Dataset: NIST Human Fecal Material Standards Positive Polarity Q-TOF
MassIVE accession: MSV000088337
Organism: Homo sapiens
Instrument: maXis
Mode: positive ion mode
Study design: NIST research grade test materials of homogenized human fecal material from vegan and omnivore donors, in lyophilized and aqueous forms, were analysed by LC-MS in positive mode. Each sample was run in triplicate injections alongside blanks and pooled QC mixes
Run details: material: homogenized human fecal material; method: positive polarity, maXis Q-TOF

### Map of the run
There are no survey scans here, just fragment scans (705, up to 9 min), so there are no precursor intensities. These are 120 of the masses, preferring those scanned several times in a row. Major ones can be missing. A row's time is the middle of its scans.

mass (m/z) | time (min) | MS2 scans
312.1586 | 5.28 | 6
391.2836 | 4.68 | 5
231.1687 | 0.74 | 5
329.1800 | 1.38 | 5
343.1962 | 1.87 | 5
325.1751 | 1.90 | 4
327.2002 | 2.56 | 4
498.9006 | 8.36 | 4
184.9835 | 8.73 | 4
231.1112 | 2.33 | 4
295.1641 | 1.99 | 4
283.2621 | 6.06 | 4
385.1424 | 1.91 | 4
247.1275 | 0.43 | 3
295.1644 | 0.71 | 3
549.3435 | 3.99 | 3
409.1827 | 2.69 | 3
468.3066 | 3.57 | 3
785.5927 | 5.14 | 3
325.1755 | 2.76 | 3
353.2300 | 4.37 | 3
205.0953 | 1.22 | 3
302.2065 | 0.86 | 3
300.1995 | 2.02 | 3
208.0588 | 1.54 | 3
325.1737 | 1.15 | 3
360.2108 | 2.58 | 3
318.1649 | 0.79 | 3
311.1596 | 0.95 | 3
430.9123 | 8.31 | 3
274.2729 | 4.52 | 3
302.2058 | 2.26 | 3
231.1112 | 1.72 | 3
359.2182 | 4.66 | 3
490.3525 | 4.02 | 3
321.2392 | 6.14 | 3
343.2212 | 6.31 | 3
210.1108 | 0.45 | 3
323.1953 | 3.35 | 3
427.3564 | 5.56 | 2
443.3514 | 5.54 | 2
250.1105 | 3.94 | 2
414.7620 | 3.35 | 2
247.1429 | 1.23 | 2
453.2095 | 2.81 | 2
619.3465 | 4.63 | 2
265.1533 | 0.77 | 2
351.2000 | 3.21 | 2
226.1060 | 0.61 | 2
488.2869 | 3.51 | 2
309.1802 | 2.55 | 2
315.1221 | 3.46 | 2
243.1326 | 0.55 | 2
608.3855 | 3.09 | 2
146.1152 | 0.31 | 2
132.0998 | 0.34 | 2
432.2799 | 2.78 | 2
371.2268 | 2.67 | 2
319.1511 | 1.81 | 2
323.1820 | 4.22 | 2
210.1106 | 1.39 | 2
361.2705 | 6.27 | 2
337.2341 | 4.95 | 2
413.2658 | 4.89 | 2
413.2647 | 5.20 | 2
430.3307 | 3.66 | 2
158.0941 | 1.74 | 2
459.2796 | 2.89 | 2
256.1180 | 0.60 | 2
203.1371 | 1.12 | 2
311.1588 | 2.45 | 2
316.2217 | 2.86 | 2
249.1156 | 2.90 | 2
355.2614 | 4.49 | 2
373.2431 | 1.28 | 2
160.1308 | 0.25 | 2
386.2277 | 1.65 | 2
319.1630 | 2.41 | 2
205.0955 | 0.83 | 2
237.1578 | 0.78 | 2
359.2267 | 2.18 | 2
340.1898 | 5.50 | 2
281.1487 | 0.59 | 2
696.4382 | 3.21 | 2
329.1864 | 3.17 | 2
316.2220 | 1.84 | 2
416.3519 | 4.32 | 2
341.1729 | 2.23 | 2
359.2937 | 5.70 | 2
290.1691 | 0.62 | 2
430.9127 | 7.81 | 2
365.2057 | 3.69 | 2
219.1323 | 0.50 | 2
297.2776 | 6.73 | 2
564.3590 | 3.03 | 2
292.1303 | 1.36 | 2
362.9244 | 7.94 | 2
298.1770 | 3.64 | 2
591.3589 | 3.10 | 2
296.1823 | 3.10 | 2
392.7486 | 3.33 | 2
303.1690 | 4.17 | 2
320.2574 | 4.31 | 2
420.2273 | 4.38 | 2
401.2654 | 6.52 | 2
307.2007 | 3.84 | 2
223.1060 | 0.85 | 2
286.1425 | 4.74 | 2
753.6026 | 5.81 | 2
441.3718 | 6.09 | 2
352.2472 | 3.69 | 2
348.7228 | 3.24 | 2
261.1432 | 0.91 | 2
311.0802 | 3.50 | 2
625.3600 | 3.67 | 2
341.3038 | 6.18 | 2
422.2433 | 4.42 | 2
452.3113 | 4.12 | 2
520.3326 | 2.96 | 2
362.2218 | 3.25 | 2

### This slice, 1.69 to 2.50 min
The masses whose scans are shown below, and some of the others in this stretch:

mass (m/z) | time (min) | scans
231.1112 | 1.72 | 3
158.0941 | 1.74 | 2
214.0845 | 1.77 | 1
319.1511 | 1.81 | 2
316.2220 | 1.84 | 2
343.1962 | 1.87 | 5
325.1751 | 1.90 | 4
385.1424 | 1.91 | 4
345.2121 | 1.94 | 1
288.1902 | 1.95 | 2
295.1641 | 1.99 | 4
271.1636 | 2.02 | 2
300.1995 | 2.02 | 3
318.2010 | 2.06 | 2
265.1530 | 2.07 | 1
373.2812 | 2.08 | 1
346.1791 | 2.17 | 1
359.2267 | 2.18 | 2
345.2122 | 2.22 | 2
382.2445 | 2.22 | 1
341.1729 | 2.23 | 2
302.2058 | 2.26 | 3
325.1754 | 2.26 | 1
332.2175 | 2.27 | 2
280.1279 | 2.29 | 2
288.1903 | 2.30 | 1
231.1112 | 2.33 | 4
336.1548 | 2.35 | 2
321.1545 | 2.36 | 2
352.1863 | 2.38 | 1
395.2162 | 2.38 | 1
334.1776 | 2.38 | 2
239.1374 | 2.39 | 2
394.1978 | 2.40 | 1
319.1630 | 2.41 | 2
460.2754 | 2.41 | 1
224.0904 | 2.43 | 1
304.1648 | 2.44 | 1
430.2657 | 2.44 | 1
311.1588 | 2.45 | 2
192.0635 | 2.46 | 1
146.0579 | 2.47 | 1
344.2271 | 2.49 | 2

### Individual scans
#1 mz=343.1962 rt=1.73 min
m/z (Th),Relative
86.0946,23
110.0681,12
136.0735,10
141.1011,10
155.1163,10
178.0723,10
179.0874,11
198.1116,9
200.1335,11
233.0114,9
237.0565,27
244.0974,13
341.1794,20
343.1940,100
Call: C15H27N4O5+; most likely C15H26N4O5 as [M+H]+. No structure assigned. Likely class: Carboxylic acids and derivatives. This scan alone may not settle the call.
Annotated peaks:
- 343.1940: precursor
- 198.1116: C10H16NO3+
- 155.1163: C8H15N2O+
- 141.1011: C7H13N2O+
- 136.0735: C8H10NO+
- 86.0946: C5H12N+
Structure candidates for C15H26N4O5 [M+H]+, most likely first:
- Asn-Ile-Pro, CCC(C)C(NC(=O)C(N)CC(N)=O)C(=O)N1CCCC1C(=O)O (13%)
- Asn-Leu-Pro, CC(C)CC(NC(=O)C(N)CC(N)=O)C(=O)N1CCCC1C(=O)O (3%)
- other (84%)

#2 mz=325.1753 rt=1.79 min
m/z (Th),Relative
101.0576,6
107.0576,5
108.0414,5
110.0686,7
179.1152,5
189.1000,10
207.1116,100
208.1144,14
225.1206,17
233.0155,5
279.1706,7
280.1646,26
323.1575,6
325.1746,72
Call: Ion formula probably C16H25N2O5+.
Annotated peaks:
- 325.1746: precursor
- 225.1206: C11H17N2O3+
- 207.1116: C11H15N2O2+
- 189.1000: C11H13N2O+
- 179.1152: C10H15N2O+
- 107.0576: C6H7N2+
- 101.0576: C5H9O2+

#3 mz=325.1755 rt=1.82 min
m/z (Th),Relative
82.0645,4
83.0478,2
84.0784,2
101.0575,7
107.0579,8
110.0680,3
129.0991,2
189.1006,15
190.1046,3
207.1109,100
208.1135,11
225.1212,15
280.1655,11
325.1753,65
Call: Ion formula probably C16H25N2O5+. This scan alone may not settle the call.
Annotated peaks:
- 325.1753: precursor
- 225.1212: C11H17N2O3+
- 207.1109: C11H15N2O2+
- 189.1006: C11H13N2O+
- 107.0579: C6H7N2+
- 101.0575: C5H9O2+
- 82.0645: C5H8N+

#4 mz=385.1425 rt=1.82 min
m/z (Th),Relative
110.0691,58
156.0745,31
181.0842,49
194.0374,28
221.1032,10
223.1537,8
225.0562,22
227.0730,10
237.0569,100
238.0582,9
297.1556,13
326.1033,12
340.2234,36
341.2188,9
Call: Ion formula probably C17H25N2O6S+.
Annotated peaks:
- 326.1033: C15H20NO5S+
- 237.0569: C12H13O3S+
- 227.0730: C11H15O3S+
- 225.0562: C11H13O3S+
- 221.1032: C15H13N2+
- 181.0842: C10H13O3+

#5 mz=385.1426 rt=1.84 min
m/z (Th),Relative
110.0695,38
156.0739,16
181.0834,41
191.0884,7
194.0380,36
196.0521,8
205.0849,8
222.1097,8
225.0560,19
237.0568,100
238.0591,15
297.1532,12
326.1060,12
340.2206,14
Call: Ion formula probably C17H25N2O6S+.
Annotated peaks:
- 237.0568: C12H13O3S+
- 225.0560: C11H13O3S+
- 222.1097: C12H16NO3+
- 205.0849: C12H13O3+
- 181.0834: C10H13O3+

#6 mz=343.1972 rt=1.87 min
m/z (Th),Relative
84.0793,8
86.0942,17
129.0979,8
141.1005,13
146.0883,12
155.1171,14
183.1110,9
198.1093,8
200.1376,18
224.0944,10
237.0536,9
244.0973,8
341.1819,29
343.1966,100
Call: Ion formula probably C15H27N4O5+.
Annotated peaks:
- 343.1966: precursor
- 200.1376: C9H18N3O2+
- 198.1093: C10H16NO3+
- 183.1110: C9H15N2O2+
- 155.1171: C8H15N2O+
- 141.1005: C7H13N2O+
- 86.0942: C5H12N+
- 84.0793: C5H10N+
Structure candidates for C15H26N4O5 [M+H]+, most likely first:
- Leu-Asn-Pro, CC(C)CC(N)C(=O)NC(CC(N)=O)C(=O)N1CCCC1C(=O)O (5%)
- Asn-Ile-Pro, CCC(C)C(NC(=O)C(N)CC(N)=O)C(=O)N1CCCC1C(=O)O (5%)
- other (90%)

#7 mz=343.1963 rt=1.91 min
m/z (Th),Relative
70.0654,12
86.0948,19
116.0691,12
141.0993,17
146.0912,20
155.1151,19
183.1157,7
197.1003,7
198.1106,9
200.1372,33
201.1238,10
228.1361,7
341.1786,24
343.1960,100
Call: C15H27N4O5+; most likely C15H26N4O5 as [M+H]+. No structure assigned. Likely class: Carboxylic acids and derivatives. This scan alone may not settle the call.
Annotated peaks:
- 343.1960: precursor
- 200.1372: C9H18N3O2+
- 198.1106: C10H16NO3+
- 197.1003: C8H13N4O2+
- 155.1151: C8H15N2O+
- 146.0912: C5H12N3O2+
- 141.0993: C7H13N2O+
- 116.0691: C5H10NO2+
- 86.0948: C5H12N+
- 70.0654: C4H8N+
Structure candidates for C15H26N4O5 [M+H]+, most likely first:
- Asn-Ile-Pro, CCC(C)C(NC(=O)C(N)CC(N)=O)C(=O)N1CCCC1C(=O)O (13%)
- Asn-Leu-Pro, CC(C)CC(NC(=O)C(N)CC(N)=O)C(=O)N1CCCC1C(=O)O (3%)
- other (84%)

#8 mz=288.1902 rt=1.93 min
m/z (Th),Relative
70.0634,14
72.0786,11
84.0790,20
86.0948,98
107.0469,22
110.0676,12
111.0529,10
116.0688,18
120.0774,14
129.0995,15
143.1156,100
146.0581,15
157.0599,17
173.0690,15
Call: Ion formula probably C13H26N3O4+.
Annotated peaks:
- 157.0599: C6H9N2O3+
- 146.0581: C9H8NO+
- 143.1156: C7H15N2O+
- 129.0995: C6H13N2O+
- 116.0688: C5H10NO2+
- 111.0529: C5H7N2O+
- 86.0948: C5H12N+
- 84.0790: C5H10N+
- 72.0786: C4H10N+
- 70.0634: C4H8N+
Structure candidates for C13H25N3O4 [M+H]+, most likely first:
- Gly-Ile-Val, CCC(C)C(NC(=O)CN)C(=O)NC(C(=O)O)C(C)C (21%)
- Gly-Leu-Val, CC(C)CC(NC(=O)CN)C(=O)NC(C(=O)O)C(C)C (7%)
- Ile-Gly-Val, CCC(C)C(N)C(=O)NCC(=O)NC(C(=O)O)C(C)C (5%)
- Leu-Gly-Val, CC(C)CC(N)C(=O)NCC(=O)NC(C(=O)O)C(C)C (5%)
- Val-Gly-Ile, CCC(C)C(NC(=O)CNC(=O)C(N)C(C)C)C(=O)O (4%)
- other (58%)

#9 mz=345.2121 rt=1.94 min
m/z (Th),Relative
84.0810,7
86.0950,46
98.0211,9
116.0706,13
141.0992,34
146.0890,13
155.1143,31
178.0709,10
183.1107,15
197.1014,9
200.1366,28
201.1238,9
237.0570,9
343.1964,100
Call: C15H29N4O5+; most likely C15H28N4O5 as [M+H]+. No structure assigned.
Annotated peaks:
- 200.1366: C9H18N3O2+
- 197.1014: C8H13N4O2+
- 183.1107: C9H15N2O2+
- 141.0992: C7H13N2O+
- 116.0706: C5H10NO2+
- 86.0950: C5H12N+
- 84.0810: C5H10N+

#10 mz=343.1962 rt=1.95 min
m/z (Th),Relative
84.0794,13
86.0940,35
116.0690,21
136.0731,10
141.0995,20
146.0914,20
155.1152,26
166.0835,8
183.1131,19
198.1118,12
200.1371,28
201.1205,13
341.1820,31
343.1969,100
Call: C15H27N4O5+; most likely C15H26N4O5 as [M+H]+. No structure assigned. Likely class: Carboxylic acids and derivatives. This scan alone may not settle the call.
Annotated peaks:
- 343.1969: precursor
- 201.1205: C9H17N2O3+
- 200.1371: C9H18N3O2+
- 198.1118: C10H16NO3+
- 166.0835: C9H12NO2+
- 155.1152: C8H15N2O+
- 146.0914: C5H12N3O2+
- 141.0995: C7H13N2O+
- 116.0690: C5H10NO2+
- 86.0940: C5H12N+
- 84.0794: C5H10N+
Structure candidates for C15H26N4O5 [M+H]+, most likely first:
- Asn-Ile-Pro, CCC(C)C(NC(=O)C(N)CC(N)=O)C(=O)N1CCCC1C(=O)O (13%)
- Asn-Leu-Pro, CC(C)CC(NC(=O)C(N)CC(N)=O)C(=O)N1CCCC1C(=O)O (3%)
- other (84%)

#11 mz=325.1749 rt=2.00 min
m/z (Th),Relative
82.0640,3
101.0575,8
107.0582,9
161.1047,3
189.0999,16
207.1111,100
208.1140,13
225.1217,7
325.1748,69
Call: C16H25N2O5+; most likely C16H24N2O5 as [M+H]+. No structure assigned. This scan alone may not settle the call.
Annotated peaks:
- 325.1748: precursor
- 225.1217: C11H17N2O3+
- 207.1111: C11H15N2O2+
- 189.0999: C11H13N2O+
- 107.0582: C6H7N2+
- 101.0575: C5H9O2+

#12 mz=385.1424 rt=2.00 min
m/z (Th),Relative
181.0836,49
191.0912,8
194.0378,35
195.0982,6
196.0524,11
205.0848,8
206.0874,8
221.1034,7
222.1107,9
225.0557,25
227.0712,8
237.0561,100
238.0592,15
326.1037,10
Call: Ion formula probably C17H25N2O6S+.
Annotated peaks:
- 326.1037: C15H20NO5S+
- 237.0561: C12H13O3S+
- 227.0712: C11H15O3S+
- 225.0557: C11H13O3S+
- 222.1107: C12H16NO3+
- 221.1034: C15H13N2+
- 205.0848: C12H13O3+
- 195.0982: C11H15O3+
- 191.0912: C8H15O5+
- 181.0836: C10H13O3+

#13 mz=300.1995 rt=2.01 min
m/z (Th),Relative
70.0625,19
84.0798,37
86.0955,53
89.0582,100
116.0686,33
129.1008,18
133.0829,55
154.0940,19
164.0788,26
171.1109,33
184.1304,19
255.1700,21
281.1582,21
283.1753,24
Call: Small ions: 116.0686 C5H10NO2+, 89.0582 C4H9O2+, 86.0955 C5H12N+, 84.0798 C5H10N+. No formula scored well. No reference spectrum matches.

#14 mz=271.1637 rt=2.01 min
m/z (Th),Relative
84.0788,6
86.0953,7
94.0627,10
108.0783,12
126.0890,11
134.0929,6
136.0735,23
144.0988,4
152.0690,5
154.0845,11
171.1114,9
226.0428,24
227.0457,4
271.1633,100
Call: C13H23N2O4+; most likely C13H22N2O4 as [M+H]+. No structure assigned. This scan alone may not settle the call.
Annotated peaks:
- 271.1633: precursor
- 171.1114: C8H15N2O2+
- 154.0845: C8H12NO2+
- 152.0690: C8H10NO2+
- 144.0988: C7H14NO2+
- 136.0735: C8H10NO+
- 126.0890: C7H12NO+
- 108.0783: C7H10N+
- 94.0627: C6H8N+
- 86.0953: C5H12N+
- 84.0788: C5H10N+

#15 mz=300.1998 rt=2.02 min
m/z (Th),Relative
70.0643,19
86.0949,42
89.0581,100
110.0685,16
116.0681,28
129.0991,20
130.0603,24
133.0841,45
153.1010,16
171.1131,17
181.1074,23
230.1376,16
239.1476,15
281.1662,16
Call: Small ions: 89.0581 C4H9O2+, 86.0949 C5H12N+, 70.0643 C4H8N+. No formula scored well. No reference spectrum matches.

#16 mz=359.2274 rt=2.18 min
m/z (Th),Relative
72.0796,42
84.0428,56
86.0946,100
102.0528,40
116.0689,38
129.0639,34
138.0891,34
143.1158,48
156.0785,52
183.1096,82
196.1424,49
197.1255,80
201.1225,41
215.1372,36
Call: [M+H]+ of C16H30N4O5; a weak lead is Gln-Val-Leu, CC(C)CC(NC(=O)C(NC(=O)C(N)CCC(N)=O)C(C)C)C(=O)O or something close to it.
Annotated peaks:
- 215.1372: C10H19N2O3+
- 201.1225: C9H17N2O3+
- 197.1255: C10H17N2O2+
- 196.1424: C10H18N3O+
- 183.1096: C9H15N2O2+
- 156.0785: C11H10N+
- 143.1158: C7H15N2O+
- 138.0891: C8H12NO+
- 129.0639: C5H9N2O2+
- 116.0689: C5H10NO2+
- 102.0528: C4H8NO2+
- 86.0946: C5H12N+
- 84.0428: C4H6NO+
- 72.0796: C4H10N+

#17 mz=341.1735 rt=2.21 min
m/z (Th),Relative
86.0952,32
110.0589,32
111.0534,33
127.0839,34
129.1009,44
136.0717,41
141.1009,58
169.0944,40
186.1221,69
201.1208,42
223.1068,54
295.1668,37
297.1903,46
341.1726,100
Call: Mass differences fit CH2O2 to 295.1668. Small ions: 86.0952 C5H12N+. No formula scored well. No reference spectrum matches.

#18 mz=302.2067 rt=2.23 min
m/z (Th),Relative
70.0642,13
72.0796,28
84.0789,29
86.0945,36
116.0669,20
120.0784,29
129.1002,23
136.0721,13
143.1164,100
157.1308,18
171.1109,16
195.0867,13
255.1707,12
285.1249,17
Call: C14H28N3O4+; most likely C14H27N3O4 as [M+H]+. No structure assigned. This scan alone may not settle the call.
Annotated peaks:
- 171.1109: C8H15N2O2+
- 157.1308: C8H17N2O+
- 143.1164: C7H15N2O+
- 129.1002: C6H13N2O+
- 86.0945: C5H12N+
- 84.0789: C5H10N+
- 72.0796: C4H10N+
- 70.0642: C4H8N+
Structure candidates for C14H27N3O4 [M+H]+, most likely first:
- Ala-Leu-Val, CC(C)CC(NC(=O)C(C)N)C(=O)NC(C(=O)O)C(C)C (10%)
- Ala-Ile-Val, CCC(C)C(NC(=O)C(C)N)C(=O)NC(C(=O)O)C(C)C (9%)
- other (81%)

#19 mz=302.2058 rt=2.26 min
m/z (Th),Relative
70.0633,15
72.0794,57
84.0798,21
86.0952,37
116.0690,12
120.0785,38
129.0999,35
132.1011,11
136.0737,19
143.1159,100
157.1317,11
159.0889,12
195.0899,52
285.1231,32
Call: C14H28N3O4+; most likely C14H27N3O4 as [M+H]+. No structure assigned. This scan alone may not settle the call.
Annotated peaks:
- 159.0889: C10H11N2+
- 157.1317: C8H17N2O+
- 143.1159: C7H15N2O+
- 136.0737: C8H10NO+
- 132.1011: C6H14NO2+
- 129.0999: C6H13N2O+
- 116.0690: C5H10NO2+
- 86.0952: C5H12N+
- 84.0798: C5H10N+
- 72.0794: C4H10N+
- 70.0633: C4H8N+
Structure candidates for C14H27N3O4 [M+H]+, most likely first:
- Ala-Leu-Val, CC(C)CC(NC(=O)C(C)N)C(=O)NC(C(=O)O)C(C)C (10%)
- Ala-Ile-Val, CCC(C)C(NC(=O)C(C)N)C(=O)NC(C(=O)O)C(C)C (9%)
- other (81%)

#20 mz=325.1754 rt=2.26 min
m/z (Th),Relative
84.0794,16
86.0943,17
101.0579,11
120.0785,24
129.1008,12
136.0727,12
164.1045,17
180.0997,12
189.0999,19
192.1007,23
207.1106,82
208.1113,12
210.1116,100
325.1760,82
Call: Ion formula probably C16H25N2O5+. This scan alone may not settle the call.
Annotated peaks:
- 325.1760: precursor
- 210.1116: C11H16NO3+
- 207.1106: C11H15N2O2+
- 192.1007: C11H14NO2+
- 189.0999: C11H13N2O+
- 180.0997: C10H14NO2+
- 164.1045: C10H14NO+
- 136.0727: C8H10NO+
- 129.1008: C6H13N2O+
- 101.0579: C5H9O2+
- 86.0943: C5H12N+
- 84.0794: C5H10N+

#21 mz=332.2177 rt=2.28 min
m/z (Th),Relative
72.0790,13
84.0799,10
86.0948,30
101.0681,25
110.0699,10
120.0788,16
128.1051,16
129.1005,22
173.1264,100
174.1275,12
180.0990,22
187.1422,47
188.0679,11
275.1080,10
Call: C15H30N3O5+; most likely C15H29N3O5 as [M+H]+. No structure assigned.
Annotated peaks:
- 187.1422: C9H19N2O2+
- 180.0990: C10H14NO2+
- 173.1264: C8H17N2O2+
- 129.1005: C6H13N2O+
- 128.1051: C7H14NO+
- 110.0699: C5H8N3+
- 86.0948: C5H12N+
- 84.0799: C5H10N+
- 72.0790: C4H10N+
Structure candidates for C15H29N3O5 [M+H]+, most likely first:
- Thr-Val-Ile, CCC(C)C(NC(=O)C(NC(=O)C(N)C(C)O)C(C)C)C(=O)O (19%)
- Thr-Val-Leu, CC(C)CC(NC(=O)C(NC(=O)C(N)C(C)O)C(C)C)C(=O)O (17%)
- other (64%)

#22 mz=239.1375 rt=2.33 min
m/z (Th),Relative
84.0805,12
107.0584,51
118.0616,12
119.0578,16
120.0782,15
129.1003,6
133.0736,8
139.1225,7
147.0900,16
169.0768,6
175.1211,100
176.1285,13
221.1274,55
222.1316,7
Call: C12H19N2O3+; most likely C12H18N2O3 as [M+H]+. No structure assigned. Likely class: Carboxylic acids and derivatives. This scan alone may not settle the call.
Annotated peaks:
- 221.1274: C12H17N2O2+
- 175.1211: C11H15N2+
- 147.0900: C9H11N2+
- 139.1225: C8H15N2+
- 133.0736: C8H9N2+
- 129.1003: C6H13N2O+
- 119.0578: C7H7N2+
- 107.0584: C6H7N2+
- 84.0805: C5H10N+

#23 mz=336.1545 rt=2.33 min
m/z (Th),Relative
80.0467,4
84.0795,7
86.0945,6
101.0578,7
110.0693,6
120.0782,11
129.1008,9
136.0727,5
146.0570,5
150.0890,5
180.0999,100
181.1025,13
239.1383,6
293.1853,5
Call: Small ions: 86.0945 C5H12N+, 84.0795 C5H10N+. Tentative formulas, best first: C16H22N3O5+ 0.29. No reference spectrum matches.

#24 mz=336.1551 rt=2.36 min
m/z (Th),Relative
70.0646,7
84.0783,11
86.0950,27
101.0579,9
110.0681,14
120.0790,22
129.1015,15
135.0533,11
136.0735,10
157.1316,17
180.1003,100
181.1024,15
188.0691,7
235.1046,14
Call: Tentative formulas, best first: C16H22N3O5+ 0.77. The first would be C16H21N3O5 as [M+H]+. Under C16H22N3O5+: peaks explained: 235.1046 C12H15N2O3+, 188.0691 C11H10NO2+, 180.1003 C10H14NO2+, 157.1316 C8H17N2O+, 136.0735 C8H10NO+, 135.0533 C7H7N2O+, 129.1015 C6H13N2O+, 101.0579 C5H9O2+, 86.0950 C5H12N+, 84.0783 C5H10N+, 70.0646 C4H8N+. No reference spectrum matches.

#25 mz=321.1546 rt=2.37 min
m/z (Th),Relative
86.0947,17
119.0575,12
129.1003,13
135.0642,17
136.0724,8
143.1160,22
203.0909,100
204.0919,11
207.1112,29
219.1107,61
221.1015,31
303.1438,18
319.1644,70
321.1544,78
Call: Ion formula probably C15H21N4O4+.
Annotated peaks:
- 321.1544: precursor
- 303.1438: C15H19N4O3+
- 221.1015: C10H13N4O2+
- 219.1107: C12H15N2O2+
- 207.1112: C11H15N2O2+
- 203.0909: C10H11N4O+
- 143.1160: C7H15N2O+
- 129.1003: C6H13N2O+
- 119.0575: C7H7N2+
- 86.0947: C5H12N+

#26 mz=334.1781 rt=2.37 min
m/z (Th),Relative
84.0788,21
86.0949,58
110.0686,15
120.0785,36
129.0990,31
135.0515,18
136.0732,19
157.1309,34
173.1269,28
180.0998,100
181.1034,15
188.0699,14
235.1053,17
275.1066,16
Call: Ion formula probably C14H28N3O4S+.
Annotated peaks:
- 180.0998: C10H14NO2+
- 173.1269: C8H17N2O2+
- 157.1309: C8H17N2O+
- 136.0732: C8H10NO+
- 110.0686: C5H8N3+
- 86.0949: C5H12N+
- 84.0788: C5H10N+

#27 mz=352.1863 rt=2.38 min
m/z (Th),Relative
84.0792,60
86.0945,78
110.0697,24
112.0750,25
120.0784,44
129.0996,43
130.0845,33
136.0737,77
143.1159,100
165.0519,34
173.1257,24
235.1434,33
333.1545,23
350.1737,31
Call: Ion formula probably C17H26N3O5+.
Annotated peaks:
- 235.1434: C13H19N2O2+
- 173.1257: C8H17N2O2+
- 165.0519: C9H9O3+
- 143.1159: C7H15N2O+
- 136.0737: C8H10NO+
- 130.0845: C6H12NO2+
- 129.0996: C6H13N2O+
- 112.0750: C6H10NO+
- 110.0697: C5H8N3+
- 86.0945: C5H12N+
- 84.0792: C5H10N+
Structure candidates for C17H25N3O5 [M+H]+, most likely first:
- Gly-Leu-Tyr, CC(C)CC(NC(=O)CN)C(=O)NC(Cc1ccc(O)cc1)C(=O)O (37%)
- Gly-Ile-Tyr, CCC(C)C(NC(=O)CN)C(=O)NC(Cc1ccc(O)cc1)C(=O)O (4%)
- other (59%)

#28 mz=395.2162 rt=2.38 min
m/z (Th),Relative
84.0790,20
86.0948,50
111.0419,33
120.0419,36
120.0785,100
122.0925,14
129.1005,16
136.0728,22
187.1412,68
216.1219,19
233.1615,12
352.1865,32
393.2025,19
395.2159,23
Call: Mass differences fit C6H10O5 to 233.1615. Small ions: 86.0948 C5H12N+, 84.0790 C5H10N+. Tentative formulas, best first: C20H31N2O6+ 0.14. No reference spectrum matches.

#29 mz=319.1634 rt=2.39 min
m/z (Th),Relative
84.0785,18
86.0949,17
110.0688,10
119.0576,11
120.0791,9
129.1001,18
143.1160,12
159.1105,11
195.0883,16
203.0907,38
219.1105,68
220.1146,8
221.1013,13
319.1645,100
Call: Small ions: 86.0949 C5H12N+, 84.0785 C5H10N+. No formula scored well. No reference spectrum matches.

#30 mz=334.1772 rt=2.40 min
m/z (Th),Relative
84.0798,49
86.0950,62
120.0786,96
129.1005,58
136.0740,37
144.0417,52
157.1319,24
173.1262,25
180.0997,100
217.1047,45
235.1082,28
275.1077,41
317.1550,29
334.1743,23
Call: C14H28N3O4S+; most likely C14H27N3O4S as [M+H]+. No structure assigned. This scan alone may not settle the call.
Annotated peaks:
- 334.1743: precursor
- 235.1082: C9H19N2O3S+
- 180.0997: C10H14NO2+
- 173.1262: C8H17N2O2+
- 157.1319: C8H17N2O+
- 144.0417: C9H6NO+
- 136.0740: C8H10NO+
- 129.1005: C6H13N2O+
- 86.0950: C5H12N+
- 84.0798: C5H10N+

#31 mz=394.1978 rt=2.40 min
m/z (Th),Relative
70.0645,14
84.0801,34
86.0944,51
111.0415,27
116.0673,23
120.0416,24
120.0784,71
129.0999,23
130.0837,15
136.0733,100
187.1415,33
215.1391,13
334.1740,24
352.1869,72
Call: Mass differences fit C2H2O to 352.1869, C2H4O2 to 334.1740. Small ions: 86.0944 C5H12N+, 84.0801 C5H10N+, 70.0645 C4H8N+. No formula scored well. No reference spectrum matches.

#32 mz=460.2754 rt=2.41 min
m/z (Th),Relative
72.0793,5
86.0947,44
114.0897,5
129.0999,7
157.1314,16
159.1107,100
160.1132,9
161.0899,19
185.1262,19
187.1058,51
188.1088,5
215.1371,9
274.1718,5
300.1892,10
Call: C20H38N5O7+; most likely C20H37N5O7 as [M+H]+. No structure assigned. Likely class: Carboxylic acids and derivatives.
Annotated peaks:
- 300.1892: C14H26N3O4+
- 274.1718: C12H24N3O4+
- 215.1371: C10H19N2O3+
- 187.1058: C8H15N2O3+
- 185.1262: C9H17N2O2+
- 161.0899: C6H13N2O3+
- 159.1107: C7H15N2O2+
- 157.1314: C8H17N2O+
- 129.0999: C6H13N2O+
- 114.0897: C6H12NO+
- 86.0947: C5H12N+
- 72.0793: C4H10N+
Structure candidates for C20H37N5O7 [M+H]+, most likely first:
- CC(C)CC(NC(=O)C(NC(=O)C(N)CO)C(C)C)C(=O)NC(C)C(=O)NC(C)C(=O)O (in silico) (8%)
- CC(C)CC(NC(=O)C(C)NC(=O)C(NC(=O)C(N)CO)C(C)C)C(=O)NC(C)C(=O)O (in silico) (4%)
- other (88%)

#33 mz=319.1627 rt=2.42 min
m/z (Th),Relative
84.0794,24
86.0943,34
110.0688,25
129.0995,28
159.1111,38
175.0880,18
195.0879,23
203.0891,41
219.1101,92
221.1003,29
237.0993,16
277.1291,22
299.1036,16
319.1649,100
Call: Small ions: 86.0943 C5H12N+, 84.0794 C5H10N+. No formula scored well. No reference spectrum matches.

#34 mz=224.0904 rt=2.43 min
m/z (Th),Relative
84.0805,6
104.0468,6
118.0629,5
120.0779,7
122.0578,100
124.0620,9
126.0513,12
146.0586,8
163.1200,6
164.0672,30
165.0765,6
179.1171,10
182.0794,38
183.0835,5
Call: C11H14NO4+; most likely C11H13NO4 as [M+H]+. No structure assigned.
Annotated peaks:
- 182.0794: C9H12NO3+
- 164.0672: C9H10NO2+
- 146.0586: C9H8NO+
- 122.0578: C7H8NO+
- 118.0629: C8H8N+
- 104.0468: C7H6N+
- 84.0805: C5H10N+

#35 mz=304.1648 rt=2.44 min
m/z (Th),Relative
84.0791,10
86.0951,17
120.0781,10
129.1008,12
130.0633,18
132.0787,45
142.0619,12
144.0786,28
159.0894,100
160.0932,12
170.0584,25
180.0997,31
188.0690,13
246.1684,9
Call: [M+H]+ of C16H21N3O3; a weak lead is tryptophylvaline, CC(C)C(NC(=O)C(N)Cc1c[nH]c2ccccc12)C(=O)O or something close to it. Likely class: Carboxylic acids and derivatives.
Annotated peaks:
- 188.0690: C11H10NO2+
- 180.0997: C10H14NO2+
- 170.0584: C11H8NO+
- 159.0894: C10H11N2+
- 144.0786: C10H10N+
- 132.0787: C9H10N+
- 130.0633: C9H8N+
- 129.1008: C6H13N2O+
- 86.0951: C5H12N+
- 84.0791: C5H10N+

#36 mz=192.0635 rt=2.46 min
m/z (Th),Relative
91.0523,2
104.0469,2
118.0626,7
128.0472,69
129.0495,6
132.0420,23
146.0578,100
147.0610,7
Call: [M+H]+ of C10H9NO3, probably (2-oxo-2,3-dihydro-1H-indol-3-yl)acetic acid, O=C(O)CC1C(O)=Nc2ccccc21. Likely class: Indoles and derivatives.
Annotated peaks:
- 146.0578: C9H8NO+
- 132.0420: C8H6NO+
- 128.0472: C9H6N+
- 118.0626: C8H8N+
Structure candidates for C10H9NO3 [M+H]+, most likely first:
- (2-oxo-2,3-dihydro-1H-indol-3-yl)acetic acid, O=C(O)CC1C(O)=Nc2ccccc21 (88%)
- other (12%)

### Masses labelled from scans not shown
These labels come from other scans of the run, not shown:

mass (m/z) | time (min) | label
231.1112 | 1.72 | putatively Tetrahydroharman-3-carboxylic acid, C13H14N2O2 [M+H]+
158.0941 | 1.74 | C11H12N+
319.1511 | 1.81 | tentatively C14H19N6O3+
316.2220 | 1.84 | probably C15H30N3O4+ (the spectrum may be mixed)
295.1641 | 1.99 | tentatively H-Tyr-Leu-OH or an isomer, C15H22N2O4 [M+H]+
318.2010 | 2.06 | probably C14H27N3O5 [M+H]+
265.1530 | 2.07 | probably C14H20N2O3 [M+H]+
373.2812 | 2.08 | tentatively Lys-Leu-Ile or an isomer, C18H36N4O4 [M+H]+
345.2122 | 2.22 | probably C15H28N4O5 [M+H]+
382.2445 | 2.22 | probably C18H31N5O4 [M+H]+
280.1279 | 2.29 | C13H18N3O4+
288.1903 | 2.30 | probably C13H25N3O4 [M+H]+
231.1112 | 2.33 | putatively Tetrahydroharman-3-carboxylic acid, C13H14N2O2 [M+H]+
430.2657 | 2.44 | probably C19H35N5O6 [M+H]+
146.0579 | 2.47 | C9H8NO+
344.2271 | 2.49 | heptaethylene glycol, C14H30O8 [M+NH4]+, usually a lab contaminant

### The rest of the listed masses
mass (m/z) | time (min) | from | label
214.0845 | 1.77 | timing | probably [M+H-NH3]+ of the molecule that gives 231.1112 (putatively Tetrahydroharman-3-carboxylic acid)
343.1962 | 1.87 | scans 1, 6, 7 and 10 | probably C15H26N4O5 [M+H]+
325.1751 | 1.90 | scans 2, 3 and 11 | probably C16H24N2O5 [M+H]+
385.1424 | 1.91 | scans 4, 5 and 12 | tentatively C17H25N2O6S+
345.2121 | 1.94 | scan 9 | probably C15H28N4O5 [M+H]+
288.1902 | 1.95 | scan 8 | tentatively C13H26N3O4+
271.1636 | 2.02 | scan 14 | probably C13H22N2O4 [M+H]+
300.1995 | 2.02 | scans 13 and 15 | unassigned
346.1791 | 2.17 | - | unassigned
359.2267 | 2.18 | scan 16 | tentatively Gln-Val-Leu or an isomer, C16H30N4O5 [M+H]+
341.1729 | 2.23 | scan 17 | unassigned
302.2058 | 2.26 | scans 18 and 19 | probably C14H27N3O4 [M+H]+
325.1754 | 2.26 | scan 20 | tentatively C16H25N2O5+
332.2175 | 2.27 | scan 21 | probably C15H29N3O5 [M+H]+
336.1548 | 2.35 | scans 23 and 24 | unassigned
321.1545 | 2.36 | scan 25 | tentatively C15H21N4O4+
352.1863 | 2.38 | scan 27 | tentatively C17H26N3O5+
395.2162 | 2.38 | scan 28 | unassigned
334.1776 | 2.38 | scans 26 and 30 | probably C14H27N3O4S [M+H]+
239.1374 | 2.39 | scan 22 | probably C12H18N2O3 [M+H]+
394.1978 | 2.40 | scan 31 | unassigned
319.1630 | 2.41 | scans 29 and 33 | unassigned
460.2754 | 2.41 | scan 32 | probably C20H37N5O7 [M+H]+
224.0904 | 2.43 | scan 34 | probably C11H13NO4 [M+H]+
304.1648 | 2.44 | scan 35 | tentatively tryptophylvaline or an isomer, C16H21N3O3 [M+H]+
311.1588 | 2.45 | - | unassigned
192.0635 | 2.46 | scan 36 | likely (2-oxo-2,3-dihydro-1H-indol-3-yl)acetic acid, C10H9NO3 [M+H]+

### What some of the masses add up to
- At 1.72 min, 2 masses probably come from one molecule, putatively Tetrahydroharman-3-carboxylic acid (C13H14N2O2): 231.1112 [M+H]+ and 214.0845 [M+H-NH3]+.